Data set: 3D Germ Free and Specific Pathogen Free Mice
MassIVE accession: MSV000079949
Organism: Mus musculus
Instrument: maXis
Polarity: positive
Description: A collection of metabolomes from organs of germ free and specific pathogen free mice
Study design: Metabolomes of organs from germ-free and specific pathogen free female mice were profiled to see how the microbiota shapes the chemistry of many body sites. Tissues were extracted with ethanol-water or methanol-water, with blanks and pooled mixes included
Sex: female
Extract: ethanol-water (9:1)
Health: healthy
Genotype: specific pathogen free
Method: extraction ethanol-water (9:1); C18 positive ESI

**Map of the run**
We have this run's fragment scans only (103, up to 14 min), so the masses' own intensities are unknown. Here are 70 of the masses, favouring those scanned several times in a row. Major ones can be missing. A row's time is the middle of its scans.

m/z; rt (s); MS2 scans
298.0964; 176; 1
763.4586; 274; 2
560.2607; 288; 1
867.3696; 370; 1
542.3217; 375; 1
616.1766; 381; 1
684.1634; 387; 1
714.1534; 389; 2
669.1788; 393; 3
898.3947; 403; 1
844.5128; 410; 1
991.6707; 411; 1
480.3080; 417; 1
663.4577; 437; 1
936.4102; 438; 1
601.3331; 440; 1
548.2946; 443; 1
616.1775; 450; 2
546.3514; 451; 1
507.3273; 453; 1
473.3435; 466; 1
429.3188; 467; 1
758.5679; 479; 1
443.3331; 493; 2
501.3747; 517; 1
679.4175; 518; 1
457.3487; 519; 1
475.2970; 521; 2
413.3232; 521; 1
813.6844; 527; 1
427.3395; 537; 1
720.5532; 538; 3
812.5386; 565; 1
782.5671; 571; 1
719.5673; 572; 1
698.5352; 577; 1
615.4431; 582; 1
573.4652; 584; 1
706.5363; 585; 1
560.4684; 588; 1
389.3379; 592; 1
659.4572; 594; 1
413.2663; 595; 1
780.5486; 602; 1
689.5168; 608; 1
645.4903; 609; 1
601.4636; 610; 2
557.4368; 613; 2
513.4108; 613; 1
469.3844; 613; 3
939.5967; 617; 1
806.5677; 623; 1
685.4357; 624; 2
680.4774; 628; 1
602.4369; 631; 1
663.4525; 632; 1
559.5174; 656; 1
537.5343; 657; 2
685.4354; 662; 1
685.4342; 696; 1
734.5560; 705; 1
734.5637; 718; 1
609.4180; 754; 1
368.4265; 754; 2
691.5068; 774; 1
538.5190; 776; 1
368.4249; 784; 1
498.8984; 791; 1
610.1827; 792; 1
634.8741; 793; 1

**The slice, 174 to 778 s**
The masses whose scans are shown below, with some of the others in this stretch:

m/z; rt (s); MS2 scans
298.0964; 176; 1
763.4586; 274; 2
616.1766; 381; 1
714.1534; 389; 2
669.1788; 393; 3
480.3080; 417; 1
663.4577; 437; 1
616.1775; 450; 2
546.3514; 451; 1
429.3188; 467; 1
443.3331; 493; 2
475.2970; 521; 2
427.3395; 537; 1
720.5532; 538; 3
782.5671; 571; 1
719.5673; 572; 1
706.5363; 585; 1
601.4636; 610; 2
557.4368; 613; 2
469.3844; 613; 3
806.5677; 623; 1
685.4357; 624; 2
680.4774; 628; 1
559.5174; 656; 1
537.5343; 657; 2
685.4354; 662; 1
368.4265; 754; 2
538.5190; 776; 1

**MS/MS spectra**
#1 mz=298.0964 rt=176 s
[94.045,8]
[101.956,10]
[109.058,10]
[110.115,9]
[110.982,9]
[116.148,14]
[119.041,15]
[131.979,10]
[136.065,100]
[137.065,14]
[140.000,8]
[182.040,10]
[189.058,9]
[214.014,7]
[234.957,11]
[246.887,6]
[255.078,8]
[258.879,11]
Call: Ion C11H16N5O3S+, likely [M+H]+ of C11H15N5O3S; structure open.
Structure candidates for C11H15N5O3S [M+H]+, most likely first:
  5'-methylthioadenosine, CSCC1OC(n2cnc3c(N)ncnc32)C(O)C1O (34%)
  CSC1C(O)C(CO)OC1n1cnc2c(N)ncnc21 (5%)
  2-(6-aminopurin-9-yl)-5-(2-sulfanylethyl)oxolane-3,4-diol, Nc1ncnc2c1ncn2C1OC(CCS)C(O)C1O (3%)
  other (58%)
Fragment ions:
  189.058 C8H13O3S+

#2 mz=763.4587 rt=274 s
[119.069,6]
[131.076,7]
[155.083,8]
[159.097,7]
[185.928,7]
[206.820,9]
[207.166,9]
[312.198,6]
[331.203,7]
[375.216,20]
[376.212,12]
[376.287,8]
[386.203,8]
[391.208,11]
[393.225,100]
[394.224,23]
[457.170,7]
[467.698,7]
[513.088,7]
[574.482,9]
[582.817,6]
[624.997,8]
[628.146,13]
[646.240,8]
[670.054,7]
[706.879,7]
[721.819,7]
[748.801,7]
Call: Tentative composition C40H68NaO12+.

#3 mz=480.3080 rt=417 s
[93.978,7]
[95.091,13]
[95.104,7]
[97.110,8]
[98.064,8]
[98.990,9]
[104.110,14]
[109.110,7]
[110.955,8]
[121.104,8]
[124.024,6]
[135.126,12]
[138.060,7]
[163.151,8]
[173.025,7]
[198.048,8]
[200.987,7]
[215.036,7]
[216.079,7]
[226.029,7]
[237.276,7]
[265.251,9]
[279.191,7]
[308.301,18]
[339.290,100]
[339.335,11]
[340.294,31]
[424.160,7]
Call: Level 3: LPE 18:1 | C23H46NO7P | [M+H]+. Double-bond position and branching are not determined.
Fragment ions:
  339.290 C21H39O3+
  265.251 C18H33O+
  216.079 C9H15NO3P+

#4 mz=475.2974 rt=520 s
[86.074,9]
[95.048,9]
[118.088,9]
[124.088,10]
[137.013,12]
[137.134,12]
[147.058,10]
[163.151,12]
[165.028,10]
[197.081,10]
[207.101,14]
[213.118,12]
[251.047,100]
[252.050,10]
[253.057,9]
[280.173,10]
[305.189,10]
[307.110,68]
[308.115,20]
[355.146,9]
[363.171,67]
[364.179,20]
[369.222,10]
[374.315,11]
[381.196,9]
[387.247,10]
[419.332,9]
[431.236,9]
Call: Tentative composition C28H44O4P+. Class: Organic phosphoric acids and derivatives.
Structure candidates for C28H43O4P [M+H]+, most likely first:
  CC(C)(C)CC(C)(C)c1ccc(OP(=O)(O)Oc2ccc(C(C)(C)CC(C)(C)C)cc2)cc1 (20%)
  bis(4-tert-butylphenyl) 2-ethylhexyl phosphate, CCCCC(CC)COP(=O)(Oc1ccc(C(C)(C)C)cc1)Oc1ccc(C(C)(C)C)cc1 (7%)
  2-hexyldecyl diphenyl phosphate, CCCCCCCCC(CCCCCC)COP(=O)(Oc1ccccc1)Oc1ccccc1 (5%)
  bis(2,4-ditert-butylphenyl) hydrogen phosphate, CC(C)(C)c1ccc(OP(=O)(O)Oc2ccc(C(C)(C)C)cc2C(C)(C)C)c(C(C)(C)C)c1 (4%)
  bis(4-octylphenyl) hydrogen phosphate, CCCCCCCCc1ccc(OP(=O)(O)Oc2ccc(CCCCCCCC)cc2)cc1 (4%)
  other (60%)
Fragment ions:
  431.236 C25H36O4P+ loss of C3H8
  364.179 C20H29O4P+•
  363.171 C20H28O4P+
  307.110 C16H20O4P+
  305.189 C15H30O4P+
  251.047 C12H12O4P+
  95.048 C6H7O+

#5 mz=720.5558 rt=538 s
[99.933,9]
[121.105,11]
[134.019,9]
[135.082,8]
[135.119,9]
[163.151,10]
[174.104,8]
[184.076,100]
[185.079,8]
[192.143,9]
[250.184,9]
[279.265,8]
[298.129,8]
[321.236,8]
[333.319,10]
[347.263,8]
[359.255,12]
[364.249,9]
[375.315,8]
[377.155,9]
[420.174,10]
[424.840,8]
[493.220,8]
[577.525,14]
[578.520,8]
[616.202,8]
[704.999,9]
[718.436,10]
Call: A weak lead: PC 31:0, C39H79NO8P, [M]+.
Fragment ions:
  364.249 C21H34NO4+
  184.076 C12H10NO+

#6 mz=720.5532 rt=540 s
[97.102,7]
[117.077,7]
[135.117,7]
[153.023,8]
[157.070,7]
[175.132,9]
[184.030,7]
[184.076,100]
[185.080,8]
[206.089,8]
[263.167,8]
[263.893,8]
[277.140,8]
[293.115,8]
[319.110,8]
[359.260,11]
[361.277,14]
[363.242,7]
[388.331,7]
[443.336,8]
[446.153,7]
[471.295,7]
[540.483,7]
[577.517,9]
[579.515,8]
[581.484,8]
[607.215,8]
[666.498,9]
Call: Ion C39H79NO8P+, likely [M+H]+ of C39H78NO8P; structure open.
Fragment ions:
  577.517 C37H69O4+
  361.277 C26H35N+•
  293.115 C12H22O6P+
  184.076 C12H10NO+
  135.117 C10H15+
  97.102 C7H13+

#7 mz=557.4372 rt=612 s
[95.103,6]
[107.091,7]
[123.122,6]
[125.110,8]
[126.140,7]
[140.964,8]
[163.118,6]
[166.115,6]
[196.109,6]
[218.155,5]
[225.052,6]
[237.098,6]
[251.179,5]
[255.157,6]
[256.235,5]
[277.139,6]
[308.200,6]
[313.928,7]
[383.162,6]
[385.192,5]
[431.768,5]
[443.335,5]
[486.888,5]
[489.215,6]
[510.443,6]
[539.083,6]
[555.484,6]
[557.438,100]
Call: Tentative composition C30H62NaO7+. This ion alone may not settle the call.

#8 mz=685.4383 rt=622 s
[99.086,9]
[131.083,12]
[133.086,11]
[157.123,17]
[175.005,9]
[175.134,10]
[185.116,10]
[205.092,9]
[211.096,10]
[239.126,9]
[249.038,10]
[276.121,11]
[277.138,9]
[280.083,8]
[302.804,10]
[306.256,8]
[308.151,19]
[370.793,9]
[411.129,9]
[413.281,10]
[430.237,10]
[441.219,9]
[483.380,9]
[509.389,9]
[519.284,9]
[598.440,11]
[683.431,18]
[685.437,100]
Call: Tentative composition C42H63NaO4P+. This ion alone may not settle the call.

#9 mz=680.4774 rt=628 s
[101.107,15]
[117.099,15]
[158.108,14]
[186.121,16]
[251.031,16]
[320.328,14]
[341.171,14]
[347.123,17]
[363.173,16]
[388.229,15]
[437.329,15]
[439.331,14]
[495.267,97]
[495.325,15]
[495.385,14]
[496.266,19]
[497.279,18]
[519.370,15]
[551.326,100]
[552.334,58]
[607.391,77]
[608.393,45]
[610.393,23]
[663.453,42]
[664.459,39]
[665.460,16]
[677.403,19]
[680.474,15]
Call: [M+NH4]+ of C42H63O4P; best candidate, uncertain: Tris(2,4-di-tert-butylphenyl)phosphate, CC(C)(C)c1ccc(OP(=O)(Oc2ccc(C(C)(C)C)cc2C(C)(C)C)Oc2ccc(C(C)(C)C)cc2C(C)(C)C)c(C(C)(C)C)c1.
Structure candidates for C42H63O4P [M+NH4]+, most likely first:
  Tris(2,4-di-tert-butylphenyl)phosphate, CC(C)(C)c1ccc(OP(=O)(Oc2ccc(C(C)(C)C)cc2C(C)(C)C)Oc2ccc(C(C)(C)C)cc2C(C)(C)C)c(C(C)(C)C)c1 (60%)
  other (40%)
Fragment ions:
  680.474 C42H67NO4P+ precursor
  664.459 C42H65O4P+•
  663.453 C42H64O4P+ loss of NH3
  607.391 C38H56O4P+ loss of C4H11N
  552.334 C34H49O4P+•
  551.326 C34H48O4P+
  497.279 C30H42O4P+
  495.267 C30H40O4P+

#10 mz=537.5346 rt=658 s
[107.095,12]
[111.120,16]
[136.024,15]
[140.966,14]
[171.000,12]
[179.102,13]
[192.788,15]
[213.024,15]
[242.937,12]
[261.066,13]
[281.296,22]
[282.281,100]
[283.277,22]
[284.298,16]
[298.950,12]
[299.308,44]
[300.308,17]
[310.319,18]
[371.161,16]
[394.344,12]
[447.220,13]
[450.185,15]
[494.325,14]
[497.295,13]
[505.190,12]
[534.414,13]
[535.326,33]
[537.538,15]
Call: Tentative composition C34H69N2O2+. Some main peaks are unassigned, so the spectrum may be mixed.

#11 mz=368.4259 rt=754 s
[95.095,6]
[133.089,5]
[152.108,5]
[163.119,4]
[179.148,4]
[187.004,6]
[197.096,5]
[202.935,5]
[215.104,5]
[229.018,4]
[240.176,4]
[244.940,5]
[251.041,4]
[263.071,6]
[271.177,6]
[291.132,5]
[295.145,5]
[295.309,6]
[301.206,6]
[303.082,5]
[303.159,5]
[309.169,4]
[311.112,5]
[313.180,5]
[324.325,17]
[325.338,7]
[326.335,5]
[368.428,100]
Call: Tentative composition C25H54N+. This scan alone may not settle the call.

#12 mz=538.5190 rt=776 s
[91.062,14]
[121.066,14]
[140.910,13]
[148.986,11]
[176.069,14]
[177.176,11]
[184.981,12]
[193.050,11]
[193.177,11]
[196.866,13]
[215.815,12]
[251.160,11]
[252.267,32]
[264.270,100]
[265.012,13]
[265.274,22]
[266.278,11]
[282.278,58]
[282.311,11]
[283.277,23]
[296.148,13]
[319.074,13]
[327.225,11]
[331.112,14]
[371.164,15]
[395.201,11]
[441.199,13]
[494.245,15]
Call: Cer 18:1;O2/16:0, C34H67NO3, [M+H]+; ceramide by its class-specific fragments.
Fragment ions:
  282.278 C18H36NO+
  252.267 C17H34N+

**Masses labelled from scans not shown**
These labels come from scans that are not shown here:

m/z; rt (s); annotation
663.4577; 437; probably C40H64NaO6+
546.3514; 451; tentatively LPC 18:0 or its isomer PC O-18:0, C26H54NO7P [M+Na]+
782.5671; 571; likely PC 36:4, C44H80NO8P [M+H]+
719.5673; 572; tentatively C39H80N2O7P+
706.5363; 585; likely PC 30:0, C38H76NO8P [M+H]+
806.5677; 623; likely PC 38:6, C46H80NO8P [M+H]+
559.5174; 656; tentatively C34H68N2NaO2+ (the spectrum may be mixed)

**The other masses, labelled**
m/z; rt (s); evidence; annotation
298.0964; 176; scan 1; probably C11H15N5O3S [M+H]+
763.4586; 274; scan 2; tentatively C40H68NaO12+
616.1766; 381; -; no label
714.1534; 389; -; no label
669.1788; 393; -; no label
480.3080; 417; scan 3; LPE 18:1, C23H46NO7P [M+H]+
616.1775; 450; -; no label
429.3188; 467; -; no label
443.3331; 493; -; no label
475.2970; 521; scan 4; tentatively C28H44O4P+
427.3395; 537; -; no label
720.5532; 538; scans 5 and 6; tentatively PC 31:0, C39H79NO8P [M]+
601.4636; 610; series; probably a PEG-type polymer or detergent, in a series with steps of C2H4O
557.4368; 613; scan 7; tentatively C30H62NaO7+, in a PEG-type series, so probably a contaminant
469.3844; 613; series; probably a PEG-type polymer or detergent, in a series with steps of C2H4O
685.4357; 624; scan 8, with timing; probably [M+Na]+ of the molecule that gives 680.4774 (tentatively Tris(2,4-di-tert-butylphenyl)phosphate), usually a lab contaminant
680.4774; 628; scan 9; tentatively Tris(2,4-di-tert-butylphenyl)phosphate, C42H63O4P [M+NH4]+, usually a lab contaminant
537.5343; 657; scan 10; tentatively C34H69N2O2+ (the spectrum may be mixed)
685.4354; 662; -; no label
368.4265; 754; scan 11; tentatively C25H54N+
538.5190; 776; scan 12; Cer 18:1;O2/16:0, C34H67NO3 [M+H]+

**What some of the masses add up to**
- At 628 s, 2 masses probably come from one molecule, tentatively Tris(2,4-di-tert-butylphenyl)phosphate (C42H63O4P), usually a lab contaminant: 680.4774 [M+NH4]+ and 685.4357 [M+Na]+.